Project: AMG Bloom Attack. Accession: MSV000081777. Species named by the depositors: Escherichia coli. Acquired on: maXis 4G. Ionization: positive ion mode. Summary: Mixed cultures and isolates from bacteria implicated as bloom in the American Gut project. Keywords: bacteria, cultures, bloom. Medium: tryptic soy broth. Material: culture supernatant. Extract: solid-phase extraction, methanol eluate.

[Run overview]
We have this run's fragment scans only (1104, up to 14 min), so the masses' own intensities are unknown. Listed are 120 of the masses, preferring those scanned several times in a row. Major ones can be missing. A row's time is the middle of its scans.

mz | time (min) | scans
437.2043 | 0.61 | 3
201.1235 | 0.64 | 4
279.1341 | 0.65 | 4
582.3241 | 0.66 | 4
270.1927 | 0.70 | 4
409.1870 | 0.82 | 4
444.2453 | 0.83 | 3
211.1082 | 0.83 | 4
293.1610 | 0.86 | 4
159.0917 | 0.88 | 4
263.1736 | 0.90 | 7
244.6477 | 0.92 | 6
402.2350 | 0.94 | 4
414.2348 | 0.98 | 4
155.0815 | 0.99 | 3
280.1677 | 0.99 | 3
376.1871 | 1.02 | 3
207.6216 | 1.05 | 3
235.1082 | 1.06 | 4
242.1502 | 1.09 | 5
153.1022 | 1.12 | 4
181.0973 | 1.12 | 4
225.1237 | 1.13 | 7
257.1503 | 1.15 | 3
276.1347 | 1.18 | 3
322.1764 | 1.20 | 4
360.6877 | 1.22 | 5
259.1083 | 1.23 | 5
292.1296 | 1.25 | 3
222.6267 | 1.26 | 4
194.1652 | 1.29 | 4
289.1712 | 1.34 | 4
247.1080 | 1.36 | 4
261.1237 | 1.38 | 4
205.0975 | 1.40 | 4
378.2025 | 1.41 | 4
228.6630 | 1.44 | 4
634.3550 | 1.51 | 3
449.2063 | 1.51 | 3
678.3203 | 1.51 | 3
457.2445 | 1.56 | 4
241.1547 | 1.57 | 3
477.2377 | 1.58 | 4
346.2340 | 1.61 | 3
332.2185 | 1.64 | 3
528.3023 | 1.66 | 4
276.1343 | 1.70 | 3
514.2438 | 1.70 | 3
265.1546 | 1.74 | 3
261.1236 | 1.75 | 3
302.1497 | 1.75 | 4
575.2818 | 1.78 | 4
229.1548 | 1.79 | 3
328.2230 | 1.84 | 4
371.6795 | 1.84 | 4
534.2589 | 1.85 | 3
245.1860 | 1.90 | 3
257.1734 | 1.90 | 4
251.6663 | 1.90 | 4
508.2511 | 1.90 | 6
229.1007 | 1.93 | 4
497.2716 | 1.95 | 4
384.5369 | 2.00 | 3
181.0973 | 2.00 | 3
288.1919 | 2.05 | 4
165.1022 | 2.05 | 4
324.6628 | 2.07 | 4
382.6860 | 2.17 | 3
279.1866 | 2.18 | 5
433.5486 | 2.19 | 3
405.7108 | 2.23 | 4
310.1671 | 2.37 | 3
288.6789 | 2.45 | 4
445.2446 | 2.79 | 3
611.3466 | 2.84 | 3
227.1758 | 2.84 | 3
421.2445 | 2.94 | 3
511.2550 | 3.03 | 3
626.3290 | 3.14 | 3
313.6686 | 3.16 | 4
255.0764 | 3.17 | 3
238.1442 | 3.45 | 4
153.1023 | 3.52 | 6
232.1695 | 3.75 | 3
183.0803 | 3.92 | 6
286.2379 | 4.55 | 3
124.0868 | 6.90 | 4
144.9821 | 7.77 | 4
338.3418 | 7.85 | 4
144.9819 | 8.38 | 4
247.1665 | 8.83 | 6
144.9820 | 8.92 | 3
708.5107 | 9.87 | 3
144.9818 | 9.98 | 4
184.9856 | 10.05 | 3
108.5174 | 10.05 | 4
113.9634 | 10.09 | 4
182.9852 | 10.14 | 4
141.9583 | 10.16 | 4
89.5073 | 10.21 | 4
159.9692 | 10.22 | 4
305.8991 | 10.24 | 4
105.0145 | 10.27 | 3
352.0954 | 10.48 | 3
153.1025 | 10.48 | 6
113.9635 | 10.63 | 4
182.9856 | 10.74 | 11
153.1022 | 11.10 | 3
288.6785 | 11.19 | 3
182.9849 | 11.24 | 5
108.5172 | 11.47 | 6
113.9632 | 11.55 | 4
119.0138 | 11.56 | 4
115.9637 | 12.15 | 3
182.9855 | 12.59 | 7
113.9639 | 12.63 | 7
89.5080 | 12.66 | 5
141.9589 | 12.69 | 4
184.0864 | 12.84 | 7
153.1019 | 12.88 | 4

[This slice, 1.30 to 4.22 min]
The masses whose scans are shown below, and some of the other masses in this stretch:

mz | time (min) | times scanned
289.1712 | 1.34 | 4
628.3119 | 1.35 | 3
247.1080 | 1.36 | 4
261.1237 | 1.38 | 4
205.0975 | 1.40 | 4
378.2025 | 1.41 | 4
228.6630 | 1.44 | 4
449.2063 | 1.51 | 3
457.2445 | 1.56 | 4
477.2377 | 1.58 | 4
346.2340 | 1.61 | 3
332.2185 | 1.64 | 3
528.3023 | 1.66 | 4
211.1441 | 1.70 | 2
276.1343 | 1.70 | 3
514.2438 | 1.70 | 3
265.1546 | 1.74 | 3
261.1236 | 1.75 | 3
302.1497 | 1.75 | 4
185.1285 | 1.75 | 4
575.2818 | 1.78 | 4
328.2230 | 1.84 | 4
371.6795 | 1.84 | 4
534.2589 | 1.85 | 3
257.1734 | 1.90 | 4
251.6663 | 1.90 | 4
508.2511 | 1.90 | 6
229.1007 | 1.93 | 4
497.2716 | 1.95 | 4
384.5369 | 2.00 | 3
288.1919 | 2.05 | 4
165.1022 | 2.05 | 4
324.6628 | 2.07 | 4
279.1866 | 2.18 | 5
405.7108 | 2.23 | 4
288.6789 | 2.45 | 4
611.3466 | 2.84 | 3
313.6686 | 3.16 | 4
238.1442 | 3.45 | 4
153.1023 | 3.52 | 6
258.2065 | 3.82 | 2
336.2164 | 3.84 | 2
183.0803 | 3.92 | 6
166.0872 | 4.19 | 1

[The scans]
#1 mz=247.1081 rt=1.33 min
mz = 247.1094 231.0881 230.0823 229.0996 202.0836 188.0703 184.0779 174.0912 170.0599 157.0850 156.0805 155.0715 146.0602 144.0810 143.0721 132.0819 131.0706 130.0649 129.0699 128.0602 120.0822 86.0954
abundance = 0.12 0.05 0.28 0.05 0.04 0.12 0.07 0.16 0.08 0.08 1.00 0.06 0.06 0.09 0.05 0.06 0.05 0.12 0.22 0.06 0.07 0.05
Fragments: 230.0823 C13H12NO3+, 188.0703 C11H10NO2+, 174.0912 C11H12NO+, 156.0805 C11H10N+, 130.0649 C9H8N+, 129.0699 C10H9+. C13H15N2O3+; most likely C13H14N2O3 as [M+H]+. No structure assigned.
Structure candidates for C13H14N2O3 [M+H]+, most likely first:
  O=C(O)C1Cc2c([nH]c3ccccc23)C(CO)N1 43%
  2-amino-5-(1H-indol-3-yl)-4-oxopentanoic acid, NC(CC(=O)Cc1c[nH]c2ccccc12)C(=O)O 4%
  something else 53%

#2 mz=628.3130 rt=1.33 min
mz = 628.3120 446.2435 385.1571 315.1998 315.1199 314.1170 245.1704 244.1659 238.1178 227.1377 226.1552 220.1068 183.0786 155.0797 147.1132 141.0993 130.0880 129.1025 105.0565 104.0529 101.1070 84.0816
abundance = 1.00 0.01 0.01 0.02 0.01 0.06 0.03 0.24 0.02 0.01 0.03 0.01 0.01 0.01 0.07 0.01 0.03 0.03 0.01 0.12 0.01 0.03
Assigned ions: 244.1659 C11H22N3O3+, 226.1552 C11H20N3O2+, 147.1132 C6H15N2O2+, 129.1025 C6H13N2O+, 104.0529 C4H10NS+, 84.0816 C5H10N+. C27H46N7O8S+; most likely C27H45N7O8S as [M+H]+. No structure assigned. Class: Polypeptides.
Structure candidates for C27H45N7O8S [M+H]+, most likely first:
  CSCCC(NC(=O)C(C)NC(=O)C1CCC(=O)N1)C(=O)NC(C)C(=O)N1CCCC1C(=O)NC(CCCCN)C(=O)O (in silico) 20%
  something else 80%

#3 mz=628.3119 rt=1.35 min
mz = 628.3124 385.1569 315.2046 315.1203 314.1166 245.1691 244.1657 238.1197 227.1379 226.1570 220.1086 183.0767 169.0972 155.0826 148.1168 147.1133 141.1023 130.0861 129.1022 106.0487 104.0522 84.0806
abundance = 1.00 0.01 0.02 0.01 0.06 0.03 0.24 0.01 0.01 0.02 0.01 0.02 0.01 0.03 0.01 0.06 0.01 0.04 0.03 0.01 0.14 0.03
C27H46N7O8S+; most likely C27H45N7O8S as [M+H]+. No structure assigned.
Structure candidates for C27H45N7O8S [M+H]+, most likely first:
  CSCCC(NC(=O)C(C)NC(=O)C1CCC(=O)N1)C(=O)NC(C)C(=O)N1CCCC1C(=O)NC(CCCCN)C(=O)O (in silico) 20%
  something else 80%

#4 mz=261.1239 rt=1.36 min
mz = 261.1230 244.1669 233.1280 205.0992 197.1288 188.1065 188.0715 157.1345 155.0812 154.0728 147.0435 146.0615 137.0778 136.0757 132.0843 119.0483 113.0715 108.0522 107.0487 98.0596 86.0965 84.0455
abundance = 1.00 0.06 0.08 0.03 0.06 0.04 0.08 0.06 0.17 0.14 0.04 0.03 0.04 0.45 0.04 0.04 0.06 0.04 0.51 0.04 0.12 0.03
Losses: CO (carbon monoxide) to 233.1280. Diagnostic: 136.0757 tyrosine immonium, 107.0487 hydroxybenzyl. [M+H]+ of C14H16N2O3. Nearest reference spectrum cyclo(tyrosyl-prolyl), O=C1C(Cc2ccc(O)cc2)N=C(O)C2CCCN12; the fit is partial, so an isomer is as likely.

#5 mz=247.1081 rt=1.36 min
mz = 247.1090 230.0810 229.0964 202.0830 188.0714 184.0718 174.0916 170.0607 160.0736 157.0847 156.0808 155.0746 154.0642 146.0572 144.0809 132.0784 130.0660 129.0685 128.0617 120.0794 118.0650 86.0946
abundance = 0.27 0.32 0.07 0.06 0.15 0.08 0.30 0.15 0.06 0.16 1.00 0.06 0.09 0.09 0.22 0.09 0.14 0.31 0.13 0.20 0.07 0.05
Assigned ions: 230.0810 C13H12NO3+, 174.0916 C11H12NO+, 156.0808 C11H10N+, 129.0685 C10H9+. C13H15N2O3+; most likely C13H14N2O3 as [M+H]+. No structure assigned.
Structure candidates for C13H14N2O3 [M+H]+, most likely first:
  O=C(O)C1Cc2c([nH]c3ccccc23)C(CO)N1 43%
  2-amino-5-(1H-indol-3-yl)-4-oxopentanoic acid, NC(CC(=O)Cc1c[nH]c2ccccc12)C(=O)O 4%
  something else 53%

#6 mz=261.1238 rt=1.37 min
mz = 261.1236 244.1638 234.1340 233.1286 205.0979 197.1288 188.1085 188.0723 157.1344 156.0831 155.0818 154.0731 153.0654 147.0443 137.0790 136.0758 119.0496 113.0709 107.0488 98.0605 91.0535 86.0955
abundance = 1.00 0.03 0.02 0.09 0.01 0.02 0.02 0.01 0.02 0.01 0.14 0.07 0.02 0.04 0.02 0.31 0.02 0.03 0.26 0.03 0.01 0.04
Assigned ions: 233.1286 C13H17N2O2+, 155.0818 C7H11N2O2+, 136.0758 C8H10NO+, 107.0488 C7H7O+. [M+H]+ of C14H16N2O3. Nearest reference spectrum cyclo(tyrosyl-prolyl), O=C1C(Cc2ccc(O)cc2)N=C(O)C2CCCN12; the fit is partial, so an isomer is as likely.

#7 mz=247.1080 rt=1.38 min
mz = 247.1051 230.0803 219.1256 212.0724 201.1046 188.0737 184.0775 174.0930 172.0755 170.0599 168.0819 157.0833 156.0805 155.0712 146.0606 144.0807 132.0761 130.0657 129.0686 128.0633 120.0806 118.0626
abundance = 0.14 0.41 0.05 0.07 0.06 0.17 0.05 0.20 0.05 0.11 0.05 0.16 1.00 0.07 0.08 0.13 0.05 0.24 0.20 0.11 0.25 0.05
Fragments: 230.0803 C13H12NO3+, 156.0805 C11H10N+, 144.0807 C10H10N+, 130.0657 C9H8N+, 129.0686 C10H9+, 120.0806 C8H10N+. C13H15N2O3+; most likely C13H14N2O3 as [M+H]+. No structure assigned.
Structure candidates for C13H14N2O3 [M+H]+, most likely first:
  O=C(O)C1Cc2c([nH]c3ccccc23)C(CO)N1 50%
  O=C(O)C1Cc2c([nH]c3ccccc23)CN1CO 4%
  N-Acetyltryptophan, CC(=O)NC(Cc1c[nH]c2ccccc12)C(=O)O 3%
  something else 43%

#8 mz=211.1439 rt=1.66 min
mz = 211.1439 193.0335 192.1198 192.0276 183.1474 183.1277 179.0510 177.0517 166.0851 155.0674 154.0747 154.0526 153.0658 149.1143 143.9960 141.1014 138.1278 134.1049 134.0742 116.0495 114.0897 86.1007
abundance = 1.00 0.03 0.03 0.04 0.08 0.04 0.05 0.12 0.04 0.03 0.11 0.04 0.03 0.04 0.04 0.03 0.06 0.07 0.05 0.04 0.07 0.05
Fragments: 183.1474 C10H19N2O+, 138.1278 C9H16N+, 114.0897 C6H12NO+. Ion formula probably C11H19N2O2+.

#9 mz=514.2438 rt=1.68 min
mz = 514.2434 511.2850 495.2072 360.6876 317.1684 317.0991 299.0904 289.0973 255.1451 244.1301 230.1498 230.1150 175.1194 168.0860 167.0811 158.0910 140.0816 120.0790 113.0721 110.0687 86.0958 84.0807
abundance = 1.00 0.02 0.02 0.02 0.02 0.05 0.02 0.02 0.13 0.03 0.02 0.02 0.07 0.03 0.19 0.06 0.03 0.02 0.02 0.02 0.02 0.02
Fragments: 255.1451 C11H19N4O3+, 175.1194 C6H15N4O2+, 167.0811 C8H11N2O2+, 140.0816 C6H10N3O+, 120.0790 C8H10N+, 86.0958 C5H12N+. C21H36N7O6S+; most likely C21H35N7O6S as [M+H]+. No structure assigned.
Structure candidates for C21H35N7O6S [M+H]+, most likely first:
  CSCCC(NC(=O)C1CCC(=O)N1)C(=O)N1CCCC1C(=O)NC(CCCNC(=N)N)C(=O)O (in silico) 10%
  something else 90%

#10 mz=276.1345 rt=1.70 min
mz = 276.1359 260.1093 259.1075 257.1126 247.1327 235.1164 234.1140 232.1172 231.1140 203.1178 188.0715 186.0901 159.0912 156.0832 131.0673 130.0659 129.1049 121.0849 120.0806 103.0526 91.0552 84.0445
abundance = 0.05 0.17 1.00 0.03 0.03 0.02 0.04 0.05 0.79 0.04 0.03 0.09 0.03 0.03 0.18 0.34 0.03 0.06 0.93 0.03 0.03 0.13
Fragment formulas: 259.1075 C14H15N2O3+, 231.1140 C13H15N2O2+, 186.0901 C12H12NO+, 130.0659 C9H8N+, 120.0806 C8H10N+, 84.0445 C4H6NO+. Likely Cyclo(S-Phe-S-Gln), NC(=O)CCC1NC(=O)C(Cc2ccccc2)NC1=O or a close isomer (C14H17N3O3, [M+H]+).

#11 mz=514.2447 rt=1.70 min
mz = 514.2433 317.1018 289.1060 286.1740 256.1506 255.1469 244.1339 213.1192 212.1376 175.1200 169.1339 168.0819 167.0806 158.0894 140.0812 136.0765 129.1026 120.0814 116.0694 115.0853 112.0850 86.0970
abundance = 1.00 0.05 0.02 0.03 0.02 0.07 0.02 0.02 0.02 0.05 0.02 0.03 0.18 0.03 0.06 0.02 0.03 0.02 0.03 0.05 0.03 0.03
C21H36N7O6S+; most likely C21H35N7O6S as [M+H]+. No structure assigned.
Structure candidates for C21H35N7O6S [M+H]+, most likely first:
  CSCCC(NC(=O)C1CCC(=O)N1)C(=O)N1CCCC1C(=O)NC(CCCNC(=N)N)C(=O)O (in silico) 10%
  something else 90%

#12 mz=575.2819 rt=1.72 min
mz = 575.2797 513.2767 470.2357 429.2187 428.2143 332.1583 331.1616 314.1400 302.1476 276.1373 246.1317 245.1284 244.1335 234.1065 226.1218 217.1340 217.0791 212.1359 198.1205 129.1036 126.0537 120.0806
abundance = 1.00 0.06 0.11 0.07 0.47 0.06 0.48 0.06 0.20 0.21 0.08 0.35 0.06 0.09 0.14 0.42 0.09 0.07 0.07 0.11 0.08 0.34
Fragment formulas: 245.1284 C14H17N2O2+, 217.1340 C13H17N2O+. Likely NC(=O)CCC(NC(=O)C1CCCN1C(=O)C1CCCN1C(=O)C(N)Cc1ccccc1)C(=O)NC(CO)C(=O)O or a close isomer (C27H38N6O8, [M+H]+).

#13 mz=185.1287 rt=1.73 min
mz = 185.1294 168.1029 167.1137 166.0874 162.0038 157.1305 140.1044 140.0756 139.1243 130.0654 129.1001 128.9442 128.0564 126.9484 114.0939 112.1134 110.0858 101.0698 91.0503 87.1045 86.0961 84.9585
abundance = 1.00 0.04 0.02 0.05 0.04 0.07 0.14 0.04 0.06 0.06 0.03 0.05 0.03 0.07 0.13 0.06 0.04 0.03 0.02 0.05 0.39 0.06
Assigned product ions: 168.1029 C9H14NO2+, 139.1243 C8H15N2+, 112.1134 C7H14N+, 101.0698 C4H9N2O+, 91.0503 C2H7N2O2+, 86.0961 C5H12N+. Composition C9H17N2O2+; not identified further.

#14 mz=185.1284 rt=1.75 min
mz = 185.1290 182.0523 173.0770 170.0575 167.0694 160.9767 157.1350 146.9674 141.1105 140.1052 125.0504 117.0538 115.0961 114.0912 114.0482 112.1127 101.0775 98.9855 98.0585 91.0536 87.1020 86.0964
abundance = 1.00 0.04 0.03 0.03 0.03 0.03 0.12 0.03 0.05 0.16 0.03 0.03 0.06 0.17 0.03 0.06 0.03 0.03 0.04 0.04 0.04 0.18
Assigned product ions: 114.0912 C6H12NO+, 86.0964 C5H12N+. C9H17N2O2+; most likely C9H16N2O2 as [M+H]+. No structure assigned. Class: Carboxylic acids and derivatives.
Structure candidates for C9H16N2O2 [M+H]+, most likely first:
  3-methyl-6-(2-methylpropyl)piperazine-2,5-dione, CC(C)CC1NC(=O)C(C)NC1=O 29%
  3-[(2S)-Butan-2-yl]-6-methylpiperazine-2,5-dione, CCC(C)C1NC(=O)C(C)NC1=O 11%
  1-methyl-3-(2-methylpropyl)piperazine-2,5-dione, CC(C)CC1NC(=O)CN(C)C1=O 4%
  something else 56%

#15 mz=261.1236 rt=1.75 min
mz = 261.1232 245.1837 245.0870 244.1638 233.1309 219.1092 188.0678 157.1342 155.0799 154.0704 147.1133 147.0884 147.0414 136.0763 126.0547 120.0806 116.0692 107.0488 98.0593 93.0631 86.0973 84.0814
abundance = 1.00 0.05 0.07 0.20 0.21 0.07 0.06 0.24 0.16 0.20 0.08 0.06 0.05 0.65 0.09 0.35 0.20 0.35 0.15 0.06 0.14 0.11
Fragment formulas: 136.0763 C8H10NO+, 120.0806 C8H10N+, 107.0488 C7H7O+. Tentatively cyclo(tyrosyl-prolyl), O=C1NC(Cc2ccc(O)cc2)C(=O)N2CCCC12 or a related isomer (C14H16N2O3, [M+H]+).
Structure candidates for C14H16N2O3 [M+H]+, most likely first:
  cyclo(tyrosyl-prolyl), O=C1NC(Cc2ccc(O)cc2)C(=O)N2CCCC12 34%
  something else 66%

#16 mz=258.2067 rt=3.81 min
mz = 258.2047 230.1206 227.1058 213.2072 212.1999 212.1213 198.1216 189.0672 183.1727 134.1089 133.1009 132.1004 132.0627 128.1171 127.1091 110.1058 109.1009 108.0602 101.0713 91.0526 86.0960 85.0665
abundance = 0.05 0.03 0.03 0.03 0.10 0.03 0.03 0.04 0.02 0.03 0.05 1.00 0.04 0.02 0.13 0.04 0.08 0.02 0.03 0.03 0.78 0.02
Peaks explained: 132.1004 C6H14NO2+, 86.0960 C5H12N+. Ion formula probably C14H28NO3+.

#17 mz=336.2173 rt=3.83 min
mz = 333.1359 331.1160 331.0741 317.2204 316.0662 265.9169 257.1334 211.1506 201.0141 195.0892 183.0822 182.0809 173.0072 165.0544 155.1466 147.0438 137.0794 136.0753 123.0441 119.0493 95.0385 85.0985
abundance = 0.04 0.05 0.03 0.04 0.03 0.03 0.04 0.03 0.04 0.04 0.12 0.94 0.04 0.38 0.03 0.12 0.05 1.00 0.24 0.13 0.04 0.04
Level 3: C19H29NO4 | [M+H]+ | C10:0 N-Acyl Tyrosine or isomer | CCCCCCCCCC(=O)NC(Cc1ccc(O)cc1)C(=O)O

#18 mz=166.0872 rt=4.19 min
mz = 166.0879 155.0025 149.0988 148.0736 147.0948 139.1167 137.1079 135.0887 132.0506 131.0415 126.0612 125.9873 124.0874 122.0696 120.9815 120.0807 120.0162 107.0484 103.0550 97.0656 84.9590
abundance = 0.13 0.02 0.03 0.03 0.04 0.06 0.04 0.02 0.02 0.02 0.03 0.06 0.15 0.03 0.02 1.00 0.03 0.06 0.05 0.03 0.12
Assigned ions: 120.0807 C8H10N+, 107.0484 C7H7O+, 103.0550 C8H7+. Composition C9H12NO2+; not identified further.

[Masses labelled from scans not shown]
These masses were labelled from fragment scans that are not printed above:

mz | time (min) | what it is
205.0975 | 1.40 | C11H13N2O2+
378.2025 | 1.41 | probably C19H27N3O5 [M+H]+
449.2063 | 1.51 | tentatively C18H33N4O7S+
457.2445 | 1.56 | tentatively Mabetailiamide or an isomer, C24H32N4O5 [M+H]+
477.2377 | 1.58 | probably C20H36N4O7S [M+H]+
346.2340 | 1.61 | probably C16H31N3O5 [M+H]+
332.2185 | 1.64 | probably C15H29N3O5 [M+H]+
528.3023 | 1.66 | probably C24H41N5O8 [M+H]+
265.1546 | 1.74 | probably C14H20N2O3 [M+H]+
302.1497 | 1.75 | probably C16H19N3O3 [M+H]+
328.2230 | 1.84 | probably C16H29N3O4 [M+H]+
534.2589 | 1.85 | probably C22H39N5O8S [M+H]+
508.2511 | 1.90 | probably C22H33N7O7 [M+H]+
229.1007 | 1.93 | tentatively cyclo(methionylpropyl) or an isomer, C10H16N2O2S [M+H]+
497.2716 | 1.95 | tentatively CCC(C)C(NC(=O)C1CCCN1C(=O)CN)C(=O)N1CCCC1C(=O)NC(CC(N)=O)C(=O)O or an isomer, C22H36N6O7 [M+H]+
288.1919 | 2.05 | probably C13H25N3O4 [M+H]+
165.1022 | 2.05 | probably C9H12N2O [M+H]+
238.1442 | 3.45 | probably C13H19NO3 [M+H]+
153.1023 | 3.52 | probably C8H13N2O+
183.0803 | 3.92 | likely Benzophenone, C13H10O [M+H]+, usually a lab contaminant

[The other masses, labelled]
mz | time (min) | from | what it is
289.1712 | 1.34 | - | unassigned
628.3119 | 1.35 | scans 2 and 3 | probably C27H45N7O8S [M+H]+
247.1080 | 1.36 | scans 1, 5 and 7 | probably C13H14N2O3 [M+H]+
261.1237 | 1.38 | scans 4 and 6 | tentatively cyclo(tyrosyl-prolyl) or an isomer, C14H16N2O3 [M+H]+
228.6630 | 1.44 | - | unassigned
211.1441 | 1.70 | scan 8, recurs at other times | tentatively C11H19N2O2+ (perhaps background, or a peak's tail)
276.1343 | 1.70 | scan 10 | likely Cyclo(S-Phe-S-Gln) or an isomer, C14H17N3O3 [M+H]+
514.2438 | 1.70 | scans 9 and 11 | probably C21H35N7O6S [M+H]+
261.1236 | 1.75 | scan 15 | tentatively cyclo(tyrosyl-prolyl) or an isomer, C14H16N2O3 [M+H]+
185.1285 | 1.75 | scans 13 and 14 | probably C9H16N2O2 [M+H]+
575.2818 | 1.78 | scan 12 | likely NC(=O)CCC(NC(=O)C1CCCN1C(=O)C1CCCN1C(=O)C(N)Cc1ccccc1)C(=O)NC(CO)C(=O)O or an isomer, C27H38N6O8 [M+H]+
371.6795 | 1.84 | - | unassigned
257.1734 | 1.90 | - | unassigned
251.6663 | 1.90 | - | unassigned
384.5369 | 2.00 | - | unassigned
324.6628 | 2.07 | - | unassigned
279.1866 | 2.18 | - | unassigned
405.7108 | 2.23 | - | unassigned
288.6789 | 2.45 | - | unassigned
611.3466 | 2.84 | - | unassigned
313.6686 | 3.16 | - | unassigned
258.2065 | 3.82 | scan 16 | tentatively C14H28NO3+
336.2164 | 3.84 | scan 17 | tentatively C10:0 N-Acyl Tyrosine or an isomer, C19H29NO4 [M+H]+
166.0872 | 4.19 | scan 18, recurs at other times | C9H12NO2+ (perhaps background, or a peak's tail)